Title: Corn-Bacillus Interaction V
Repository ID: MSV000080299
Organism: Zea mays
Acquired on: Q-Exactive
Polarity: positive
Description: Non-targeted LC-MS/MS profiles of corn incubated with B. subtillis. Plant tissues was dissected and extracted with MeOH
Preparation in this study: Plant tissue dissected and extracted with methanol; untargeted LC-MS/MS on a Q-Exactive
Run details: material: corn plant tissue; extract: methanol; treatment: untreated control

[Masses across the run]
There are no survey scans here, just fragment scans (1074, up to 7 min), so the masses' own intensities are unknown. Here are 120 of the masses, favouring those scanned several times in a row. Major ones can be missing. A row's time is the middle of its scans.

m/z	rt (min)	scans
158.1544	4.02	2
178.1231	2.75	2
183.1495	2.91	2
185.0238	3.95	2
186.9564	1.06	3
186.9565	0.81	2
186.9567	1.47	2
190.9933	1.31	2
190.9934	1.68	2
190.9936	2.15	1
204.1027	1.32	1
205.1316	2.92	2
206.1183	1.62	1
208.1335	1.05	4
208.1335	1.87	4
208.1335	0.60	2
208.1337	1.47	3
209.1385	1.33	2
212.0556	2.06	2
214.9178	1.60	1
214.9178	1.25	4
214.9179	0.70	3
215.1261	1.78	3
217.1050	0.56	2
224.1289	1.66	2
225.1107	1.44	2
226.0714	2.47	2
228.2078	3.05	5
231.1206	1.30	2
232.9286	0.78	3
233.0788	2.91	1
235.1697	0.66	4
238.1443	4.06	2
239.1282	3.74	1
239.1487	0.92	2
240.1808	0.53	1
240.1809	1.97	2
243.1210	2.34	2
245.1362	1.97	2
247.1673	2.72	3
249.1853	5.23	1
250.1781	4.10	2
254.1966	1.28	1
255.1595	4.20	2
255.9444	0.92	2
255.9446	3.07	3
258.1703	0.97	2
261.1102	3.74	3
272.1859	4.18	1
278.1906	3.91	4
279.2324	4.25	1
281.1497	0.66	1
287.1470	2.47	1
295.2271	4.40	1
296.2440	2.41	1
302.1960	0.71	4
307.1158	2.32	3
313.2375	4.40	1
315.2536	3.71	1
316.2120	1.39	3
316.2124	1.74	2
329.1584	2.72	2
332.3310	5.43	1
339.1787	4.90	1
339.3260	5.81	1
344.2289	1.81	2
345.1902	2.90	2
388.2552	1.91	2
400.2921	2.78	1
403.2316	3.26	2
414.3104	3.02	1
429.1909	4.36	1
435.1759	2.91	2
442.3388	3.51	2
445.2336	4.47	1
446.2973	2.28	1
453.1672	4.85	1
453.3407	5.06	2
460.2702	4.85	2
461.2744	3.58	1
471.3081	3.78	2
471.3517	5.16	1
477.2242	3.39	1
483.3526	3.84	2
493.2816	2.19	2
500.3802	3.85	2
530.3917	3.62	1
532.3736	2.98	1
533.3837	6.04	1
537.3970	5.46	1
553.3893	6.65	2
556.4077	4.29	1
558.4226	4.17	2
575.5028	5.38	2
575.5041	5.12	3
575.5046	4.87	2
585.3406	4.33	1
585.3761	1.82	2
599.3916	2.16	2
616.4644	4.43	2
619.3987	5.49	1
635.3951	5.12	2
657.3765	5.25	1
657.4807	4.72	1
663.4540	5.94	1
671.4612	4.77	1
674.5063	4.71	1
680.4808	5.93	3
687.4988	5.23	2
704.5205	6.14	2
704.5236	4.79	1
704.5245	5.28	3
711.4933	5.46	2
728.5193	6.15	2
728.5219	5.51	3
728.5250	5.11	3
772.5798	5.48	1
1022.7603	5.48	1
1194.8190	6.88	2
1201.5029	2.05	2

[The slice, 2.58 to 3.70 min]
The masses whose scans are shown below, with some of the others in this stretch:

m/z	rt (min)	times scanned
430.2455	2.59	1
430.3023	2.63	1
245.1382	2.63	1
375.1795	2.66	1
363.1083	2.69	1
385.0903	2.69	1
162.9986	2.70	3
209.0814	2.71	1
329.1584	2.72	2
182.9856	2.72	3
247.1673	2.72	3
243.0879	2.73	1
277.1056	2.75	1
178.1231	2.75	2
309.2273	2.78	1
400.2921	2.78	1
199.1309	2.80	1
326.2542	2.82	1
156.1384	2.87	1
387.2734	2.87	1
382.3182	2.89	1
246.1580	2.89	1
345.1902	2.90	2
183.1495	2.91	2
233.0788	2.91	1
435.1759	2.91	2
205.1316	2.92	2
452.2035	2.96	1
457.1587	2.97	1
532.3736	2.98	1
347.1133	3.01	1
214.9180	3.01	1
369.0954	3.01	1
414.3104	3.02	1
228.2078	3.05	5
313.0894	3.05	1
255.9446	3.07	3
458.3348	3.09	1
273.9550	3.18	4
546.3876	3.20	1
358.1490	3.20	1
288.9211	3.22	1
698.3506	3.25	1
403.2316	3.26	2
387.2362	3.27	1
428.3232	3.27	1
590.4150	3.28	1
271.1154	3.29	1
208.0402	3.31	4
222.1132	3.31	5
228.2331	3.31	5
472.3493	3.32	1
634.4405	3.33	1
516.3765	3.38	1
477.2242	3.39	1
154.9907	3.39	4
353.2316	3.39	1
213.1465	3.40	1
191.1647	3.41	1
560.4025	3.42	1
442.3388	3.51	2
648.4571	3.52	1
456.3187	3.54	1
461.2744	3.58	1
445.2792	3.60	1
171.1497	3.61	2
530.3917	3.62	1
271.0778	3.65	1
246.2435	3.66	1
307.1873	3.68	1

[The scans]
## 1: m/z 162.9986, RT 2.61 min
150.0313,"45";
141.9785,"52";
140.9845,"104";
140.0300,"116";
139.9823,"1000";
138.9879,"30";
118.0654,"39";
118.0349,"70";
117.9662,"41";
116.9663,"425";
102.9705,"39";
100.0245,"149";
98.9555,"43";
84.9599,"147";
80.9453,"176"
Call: Reads as inorganic or metal-containing ion. Confidence 0.80.

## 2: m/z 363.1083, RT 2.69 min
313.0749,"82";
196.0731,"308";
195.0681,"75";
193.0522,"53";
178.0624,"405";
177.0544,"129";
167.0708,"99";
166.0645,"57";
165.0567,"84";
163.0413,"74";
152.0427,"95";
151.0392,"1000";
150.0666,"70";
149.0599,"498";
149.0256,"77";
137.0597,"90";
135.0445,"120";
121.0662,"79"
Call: C18H19O8+; most likely C18H18O8 as [M+H]+. No structure assigned. Confidence 0.88.
Peak assignments:
135.0445: C8H7O2+
137.0597: C8H9O2+
149.0599: C9H9O2+
151.0392: C8H7O3+
167.0708: C9H11O3+
177.0544: C10H9O3+
178.0624: C10H10O3+•
196.0731: C10H12O4+•
Chance of each structure for C18H18O8 [M+H]+:
COc1cc(C(=O)C(CO)Oc2ccc(C(=O)O)cc2OC)ccc1O (in silico) 18%
not listed 82%

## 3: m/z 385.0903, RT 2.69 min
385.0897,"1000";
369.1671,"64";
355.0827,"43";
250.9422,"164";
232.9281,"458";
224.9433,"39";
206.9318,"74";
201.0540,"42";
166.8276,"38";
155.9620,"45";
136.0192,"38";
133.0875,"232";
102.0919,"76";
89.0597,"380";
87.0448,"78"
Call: Comes out with scan 2, and together they fit one molecule, C18H18O8, as [M+H]+ there and [M+Na]+ here. So this ion is probably C18H18NaO8+.

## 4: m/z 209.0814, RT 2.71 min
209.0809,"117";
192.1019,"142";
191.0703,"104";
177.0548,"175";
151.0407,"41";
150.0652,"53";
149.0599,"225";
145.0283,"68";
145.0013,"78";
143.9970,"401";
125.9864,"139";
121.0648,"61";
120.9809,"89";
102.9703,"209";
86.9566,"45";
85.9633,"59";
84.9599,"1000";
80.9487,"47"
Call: Composition C11H13O4+; not identified further. This scan alone may not settle the call. Some main peaks are unassigned, so the spectrum may be mixed.

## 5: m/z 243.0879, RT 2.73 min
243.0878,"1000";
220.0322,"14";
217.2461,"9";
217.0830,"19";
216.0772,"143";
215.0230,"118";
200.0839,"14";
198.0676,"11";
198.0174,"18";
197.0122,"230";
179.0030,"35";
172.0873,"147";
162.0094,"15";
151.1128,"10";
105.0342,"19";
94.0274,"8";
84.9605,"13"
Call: [M+H]+ of C12H10N4O2, probably lumichrome, Cc1cc2nc3[nH]c(=O)[nH]c(=O)c3nc2cc1C.

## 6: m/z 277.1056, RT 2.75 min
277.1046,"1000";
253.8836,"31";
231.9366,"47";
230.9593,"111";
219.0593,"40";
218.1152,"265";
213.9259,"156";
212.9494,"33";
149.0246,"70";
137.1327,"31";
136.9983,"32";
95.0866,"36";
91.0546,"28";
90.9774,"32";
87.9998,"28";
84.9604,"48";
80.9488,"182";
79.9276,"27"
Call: Tentative composition C13H18NaO5+. This ion alone may not settle the call.

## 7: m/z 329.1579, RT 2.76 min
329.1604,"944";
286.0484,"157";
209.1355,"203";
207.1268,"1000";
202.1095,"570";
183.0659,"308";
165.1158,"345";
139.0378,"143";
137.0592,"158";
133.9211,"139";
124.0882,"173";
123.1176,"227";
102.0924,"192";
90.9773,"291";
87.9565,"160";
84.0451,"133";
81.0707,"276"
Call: Fragments with one fitting formula: 123.1176 C9H15+, 102.0924 C5H12NO+, 84.0451 C4H6NO+, 81.0707 C6H9+. No formula scored well. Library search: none.

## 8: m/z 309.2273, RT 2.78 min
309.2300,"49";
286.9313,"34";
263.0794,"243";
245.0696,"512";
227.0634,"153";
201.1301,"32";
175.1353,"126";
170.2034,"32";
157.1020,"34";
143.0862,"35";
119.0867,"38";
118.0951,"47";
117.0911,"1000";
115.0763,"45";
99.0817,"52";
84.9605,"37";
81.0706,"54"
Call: Composition C15H33O6+; not identified further. This scan alone may not settle the call.

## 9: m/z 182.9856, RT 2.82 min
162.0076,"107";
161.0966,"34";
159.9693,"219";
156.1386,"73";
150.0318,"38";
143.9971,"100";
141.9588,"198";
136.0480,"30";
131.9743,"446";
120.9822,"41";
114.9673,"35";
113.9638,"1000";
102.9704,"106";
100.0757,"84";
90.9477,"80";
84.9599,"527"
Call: Reads as inorganic or metal-containing ion. Confidence 0.80.

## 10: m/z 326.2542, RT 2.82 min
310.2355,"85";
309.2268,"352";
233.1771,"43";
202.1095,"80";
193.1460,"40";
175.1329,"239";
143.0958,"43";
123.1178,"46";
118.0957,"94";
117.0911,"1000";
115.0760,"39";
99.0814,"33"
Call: Tentatively PPG (5), CC(O)COC(C)COC(C)COC(C)COC(C)CO or a related isomer (C15H32O6, [M+NH4]+). Confidence 0.55. Likely class: Organooxygen compounds.
Peak assignments:
117.0911: C6H13O2+
123.1178: C9H15+
175.1329: C9H19O3+
309.2268: C15H33O6+
Chance of each structure for C15H32O6 [M+NH4]+:
PPG (5), CC(O)COC(C)COC(C)COC(C)COC(C)CO 33%
OCCCOCCCOCCCOCCCOCCCO 22%
CC(O)COCC(C)OCC(C)OCC(C)OCC(C)O (in silico) 6%
CC(O)COC(C)COCC(C)OCC(C)OCC(C)O 4%
CC(O)COCC(C)OC(C)COCC(C)OC(C)CO 3%
not listed 32%

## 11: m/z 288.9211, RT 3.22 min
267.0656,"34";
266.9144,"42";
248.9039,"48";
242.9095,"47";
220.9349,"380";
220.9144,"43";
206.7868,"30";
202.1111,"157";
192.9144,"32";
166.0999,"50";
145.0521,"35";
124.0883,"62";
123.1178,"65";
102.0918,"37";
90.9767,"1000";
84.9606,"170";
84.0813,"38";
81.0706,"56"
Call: Reads as inorganic or metal-containing ion. Confidence 0.80.

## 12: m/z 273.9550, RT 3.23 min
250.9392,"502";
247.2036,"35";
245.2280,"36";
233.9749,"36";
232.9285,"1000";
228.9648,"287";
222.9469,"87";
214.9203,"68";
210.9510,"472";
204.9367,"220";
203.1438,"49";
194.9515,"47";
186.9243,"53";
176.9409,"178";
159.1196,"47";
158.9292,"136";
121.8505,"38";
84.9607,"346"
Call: Reads as inorganic or metal-containing ion. Confidence 0.80.

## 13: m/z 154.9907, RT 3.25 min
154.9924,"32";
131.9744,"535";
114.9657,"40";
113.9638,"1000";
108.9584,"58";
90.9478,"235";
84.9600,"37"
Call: Reads as inorganic or metal-containing ion. Confidence 0.80.

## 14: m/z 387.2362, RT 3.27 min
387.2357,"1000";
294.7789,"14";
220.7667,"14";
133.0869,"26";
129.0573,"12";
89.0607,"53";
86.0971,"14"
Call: Fragments with one fitting formula: 89.0607 C4H9O2+, 86.0971 C5H12N+. Often a marker: 89.0607 (polyethylene glycol unit), 86.0971 (leucine or isoleucine immonium); isomers are possible. No formula scored well. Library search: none.

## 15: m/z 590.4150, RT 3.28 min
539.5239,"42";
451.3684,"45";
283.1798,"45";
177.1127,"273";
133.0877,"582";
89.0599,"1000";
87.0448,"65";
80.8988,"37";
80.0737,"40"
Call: Tentative composition C27H60NO12+. Confidence 0.77.
Peak assignments:
87.0448: C4H7O2+
89.0599: C4H9O2+
177.1127: C8H17O4+

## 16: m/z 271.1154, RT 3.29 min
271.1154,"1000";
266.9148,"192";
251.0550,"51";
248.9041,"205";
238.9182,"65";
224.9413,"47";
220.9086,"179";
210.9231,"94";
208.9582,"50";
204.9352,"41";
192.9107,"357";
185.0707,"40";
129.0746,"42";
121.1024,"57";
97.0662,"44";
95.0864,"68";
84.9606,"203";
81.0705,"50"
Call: Reads as inorganic or metal-containing ion. Confidence 0.80.

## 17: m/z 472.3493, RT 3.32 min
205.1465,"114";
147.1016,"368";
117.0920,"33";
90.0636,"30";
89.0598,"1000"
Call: C22H50NO9+; most likely C22H46O9 as [M+NH4]+. No structure assigned. Confidence 0.77. Likely class: Organooxygen compounds.
Peak assignments:
89.0598: C4H9O2+
147.1016: C7H15O3+
205.1465: C13H19NO+•
Chance of each structure for C22H46O9 [M+NH4]+:
CC(CO)OCC(C)OCC(C)OCC(C)OCC(C)OCC(C)OCCOCCO (in silico) 14%
not listed 86%

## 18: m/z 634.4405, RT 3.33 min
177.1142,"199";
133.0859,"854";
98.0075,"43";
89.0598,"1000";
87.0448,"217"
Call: Tentative composition C29H64NO13+. Confidence 0.66.
Peak assignments:
87.0448: C4H7O2+
89.0598: C4H9O2+
133.0859: C6H13O3+
177.1142: C11H15NO+•
Chance of each structure for C29H60O13 [M+NH4]+:
CC(CO)OCC(C)OCC(C)OCC(C)OCC(C)OCCOCCOCCOCCOCCOCCOCCO (in silico) 13%
CCC(C)COCCOCCOCCOCCOCCOCCOCCOCCOCCOCCOCCOCCO 4%
not listed 83%

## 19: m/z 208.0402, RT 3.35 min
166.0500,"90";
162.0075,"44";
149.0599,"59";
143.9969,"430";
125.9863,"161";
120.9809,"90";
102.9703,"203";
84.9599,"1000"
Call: Likely calcium adduct ion: CaC7H10N3O2+. Confidence 0.80.

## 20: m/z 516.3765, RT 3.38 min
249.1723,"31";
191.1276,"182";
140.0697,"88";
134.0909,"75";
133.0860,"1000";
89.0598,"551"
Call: Tentative composition C24H54NO10+. Confidence 0.75.
Peak assignments:
89.0598: C4H9O2+
133.0860: C6H13O3+
191.1276: C9H19O4+
Chance of each structure for C24H50O10 [M+NH4]+:
CC(CO)OCC(C)OCC(C)OCC(C)OCC(C)OCC(C)OCCOCCOCCO (in silico) 15%
not listed 85%

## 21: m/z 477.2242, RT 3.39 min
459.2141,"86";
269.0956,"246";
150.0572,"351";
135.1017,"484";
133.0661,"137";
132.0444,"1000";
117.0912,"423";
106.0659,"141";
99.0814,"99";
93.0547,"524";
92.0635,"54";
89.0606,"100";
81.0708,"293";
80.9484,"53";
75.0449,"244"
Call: C24H33N2O8+; most likely C24H32N2O8 as [M+H]+. No structure assigned. Confidence 0.73.
Peak assignments:
75.0449: C3H7O2+
81.0708: C6H9+
89.0606: C4H9O2+
93.0547: C3H9O3+
99.0814: C6H11O+
106.0659: C7H8N+
117.0912: C6H13O2+
132.0444: C8H6NO+
133.0661: C9H9O+
135.1017: C6H15O3+
459.2141: C24H31N2O7+

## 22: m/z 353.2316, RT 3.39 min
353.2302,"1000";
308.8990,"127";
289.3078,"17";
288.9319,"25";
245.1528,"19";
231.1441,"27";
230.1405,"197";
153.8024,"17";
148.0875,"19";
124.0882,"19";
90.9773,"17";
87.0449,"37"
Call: Tentative composition C20H33O5+. This scan alone may not settle the call.

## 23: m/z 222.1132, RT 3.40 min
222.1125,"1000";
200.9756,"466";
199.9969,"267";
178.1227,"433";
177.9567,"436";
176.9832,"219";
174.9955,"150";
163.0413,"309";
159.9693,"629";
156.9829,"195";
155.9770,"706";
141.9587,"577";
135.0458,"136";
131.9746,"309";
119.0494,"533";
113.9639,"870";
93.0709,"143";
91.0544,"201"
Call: Composition C12H16NO3+; not identified further. This scan alone may not settle the call. Some main peaks are unassigned, so the spectrum may be mixed.

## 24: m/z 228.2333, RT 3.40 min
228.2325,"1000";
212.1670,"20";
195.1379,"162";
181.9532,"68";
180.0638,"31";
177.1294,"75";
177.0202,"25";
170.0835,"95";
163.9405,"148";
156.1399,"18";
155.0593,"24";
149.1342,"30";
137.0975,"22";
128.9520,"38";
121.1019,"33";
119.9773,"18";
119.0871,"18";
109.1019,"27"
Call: Tentative composition C14H30NO+. This scan alone may not settle the call.

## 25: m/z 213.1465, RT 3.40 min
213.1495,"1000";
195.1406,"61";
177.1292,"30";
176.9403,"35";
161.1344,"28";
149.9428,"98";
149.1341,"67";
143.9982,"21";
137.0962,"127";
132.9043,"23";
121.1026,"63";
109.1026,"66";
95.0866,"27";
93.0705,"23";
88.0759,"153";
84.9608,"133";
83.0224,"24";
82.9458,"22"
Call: No formula scored well. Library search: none.

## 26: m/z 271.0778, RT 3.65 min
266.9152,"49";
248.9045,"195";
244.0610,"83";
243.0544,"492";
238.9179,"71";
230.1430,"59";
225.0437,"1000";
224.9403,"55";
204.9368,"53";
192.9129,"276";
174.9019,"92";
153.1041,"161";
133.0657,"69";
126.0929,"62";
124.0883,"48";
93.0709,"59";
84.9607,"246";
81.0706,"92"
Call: Reads as siloxane background ion. This scan alone may not settle the call. Confidence 0.90.

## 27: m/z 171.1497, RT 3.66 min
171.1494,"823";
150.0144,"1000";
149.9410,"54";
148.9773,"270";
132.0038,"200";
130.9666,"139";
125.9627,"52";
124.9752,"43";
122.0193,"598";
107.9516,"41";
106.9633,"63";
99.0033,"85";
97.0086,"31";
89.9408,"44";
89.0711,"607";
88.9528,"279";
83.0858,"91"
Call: Tentative composition C9H19N2O+. This spectrum alone may not be enough to confirm it. Some main peaks are unassigned, so the spectrum may be mixed.

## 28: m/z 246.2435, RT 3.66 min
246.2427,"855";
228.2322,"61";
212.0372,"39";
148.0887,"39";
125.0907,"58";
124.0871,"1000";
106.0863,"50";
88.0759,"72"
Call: Composition C14H32NO2+; not identified further.

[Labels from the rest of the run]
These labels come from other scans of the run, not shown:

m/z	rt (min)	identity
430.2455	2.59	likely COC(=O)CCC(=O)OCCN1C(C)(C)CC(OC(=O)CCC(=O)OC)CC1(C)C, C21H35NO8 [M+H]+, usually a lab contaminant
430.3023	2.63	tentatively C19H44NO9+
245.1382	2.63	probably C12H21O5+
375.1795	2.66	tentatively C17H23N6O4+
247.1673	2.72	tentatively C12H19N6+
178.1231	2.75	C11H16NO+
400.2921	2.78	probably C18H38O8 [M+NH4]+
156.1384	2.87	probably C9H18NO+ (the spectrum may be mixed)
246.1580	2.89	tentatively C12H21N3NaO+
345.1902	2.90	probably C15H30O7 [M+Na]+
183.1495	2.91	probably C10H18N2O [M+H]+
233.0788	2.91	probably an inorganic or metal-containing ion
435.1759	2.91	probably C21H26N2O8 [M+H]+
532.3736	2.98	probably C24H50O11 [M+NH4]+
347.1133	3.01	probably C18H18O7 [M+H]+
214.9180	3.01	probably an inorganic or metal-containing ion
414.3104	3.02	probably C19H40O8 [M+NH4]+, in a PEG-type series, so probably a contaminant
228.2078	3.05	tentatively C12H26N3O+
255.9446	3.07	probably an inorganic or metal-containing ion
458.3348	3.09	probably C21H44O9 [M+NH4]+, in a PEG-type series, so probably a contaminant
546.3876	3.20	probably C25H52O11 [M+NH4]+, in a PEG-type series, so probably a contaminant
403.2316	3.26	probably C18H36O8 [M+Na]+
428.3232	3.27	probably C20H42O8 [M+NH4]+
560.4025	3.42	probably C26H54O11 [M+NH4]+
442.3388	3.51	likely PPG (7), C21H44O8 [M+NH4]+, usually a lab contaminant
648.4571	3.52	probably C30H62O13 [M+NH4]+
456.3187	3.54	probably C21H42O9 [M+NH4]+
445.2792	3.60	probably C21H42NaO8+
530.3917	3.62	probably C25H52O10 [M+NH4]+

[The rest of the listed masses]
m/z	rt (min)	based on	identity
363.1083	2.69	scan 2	probably C18H18O8 [M+H]+
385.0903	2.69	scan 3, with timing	probably [M+Na]+ of the molecule that gives 363.1083 (C18H18O8)
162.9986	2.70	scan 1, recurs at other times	probably an inorganic or metal-containing ion (perhaps background, or a peak's tail)
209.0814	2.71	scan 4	probably C11H13O4+ (the spectrum may be mixed)
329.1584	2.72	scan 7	no label
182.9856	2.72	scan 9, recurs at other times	probably an inorganic or metal-containing ion (perhaps background, or a peak's tail)
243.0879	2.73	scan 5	likely lumichrome, C12H10N4O2 [M+H]+
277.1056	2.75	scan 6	tentatively C13H18NaO5+
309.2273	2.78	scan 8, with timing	probably [M+H]+ of the molecule that gives 326.2542 (tentatively PPG (5) or an isomer), usually a lab contaminant
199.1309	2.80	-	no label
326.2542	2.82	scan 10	tentatively PPG (5) or an isomer, C15H32O6 [M+NH4]+, usually a lab contaminant
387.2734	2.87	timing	probably [2M+Na]+ of the molecule that gives 183.1495 (C10H18N2O)
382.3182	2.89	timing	probably [2M+NH4]+ of the molecule that gives 183.1495 (C10H18N2O)
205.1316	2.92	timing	probably [M+Na]+ of the molecule that gives 183.1495 (C10H18N2O)
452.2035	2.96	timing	probably [M+NH4]+ of the molecule that gives 435.1759 (C21H26N2O8)
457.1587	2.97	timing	probably [M+Na]+ of the molecule that gives 435.1759 (C21H26N2O8)
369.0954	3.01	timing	probably [M+Na]+ of the molecule that gives 347.1133 (C18H18O7)
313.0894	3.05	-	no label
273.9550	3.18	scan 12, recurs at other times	probably an inorganic or metal-containing ion (perhaps background, or a peak's tail)
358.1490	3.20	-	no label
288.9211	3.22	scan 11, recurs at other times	probably an inorganic or metal-containing ion (perhaps background, or a peak's tail)
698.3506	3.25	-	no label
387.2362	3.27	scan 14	no label
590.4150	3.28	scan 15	tentatively C27H60NO12+, in a PEG-type series, so probably a contaminant
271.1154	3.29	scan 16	probably an inorganic or metal-containing ion
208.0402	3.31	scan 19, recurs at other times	probably a calcium adduct ion (perhaps background, or a peak's tail)
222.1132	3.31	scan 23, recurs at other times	probably C12H16NO3+ (the spectrum may be mixed) (perhaps background, or a peak's tail)
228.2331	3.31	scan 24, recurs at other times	tentatively C14H30NO+ (perhaps background, or a peak's tail)
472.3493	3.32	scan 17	probably C22H46O9 [M+NH4]+
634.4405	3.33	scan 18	tentatively C29H64NO13+, in a PEG-type series, so probably a contaminant
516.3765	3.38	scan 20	tentatively C24H54NO10+
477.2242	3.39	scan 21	probably C24H32N2O8 [M+H]+
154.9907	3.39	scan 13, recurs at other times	probably an inorganic or metal-containing ion (perhaps background, or a peak's tail)
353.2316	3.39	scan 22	tentatively C20H33O5+
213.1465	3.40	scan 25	no label
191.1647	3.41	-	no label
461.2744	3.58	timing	probably [M+Na]+ of the molecule that gives 456.3187 (C21H42O9)
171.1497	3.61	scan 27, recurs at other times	tentatively C9H19N2O+ (the spectrum may be mixed) (perhaps background, or a peak's tail)
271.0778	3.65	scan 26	probably a siloxane background ion
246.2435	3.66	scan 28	probably C14H32NO2+
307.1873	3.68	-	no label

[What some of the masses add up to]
- At 2.69 min, 2 masses probably come from one molecule, C18H18O8: 363.1083 [M+H]+ and 385.0903 [M+Na]+.
- At 2.82 min, 2 masses probably come from one molecule, tentatively PPG (5) or an isomer (C15H32O6), usually a lab contaminant: 326.2542 [M+NH4]+ and 309.2273 [M+H]+.
- At 2.91 min, 4 masses probably come from one molecule, C10H18N2O: 183.1495 [M+H]+, 205.1316 [M+Na]+, 387.2734 [2M+Na]+ and 382.3182 [2M+NH4]+.
- At 2.91 min, 3 masses probably come from one molecule, C21H26N2O8: 435.1759 [M+H]+, 457.1587 [M+Na]+ and 452.2035 [M+NH4]+.
- At 3.01 min, 2 masses probably come from one molecule, C18H18O7: 347.1133 [M+H]+ and 369.0954 [M+Na]+.
- At 3.54 min, 2 masses probably come from one molecule, C21H42O9: 456.3187 [M+NH4]+ and 461.2744 [M+Na]+.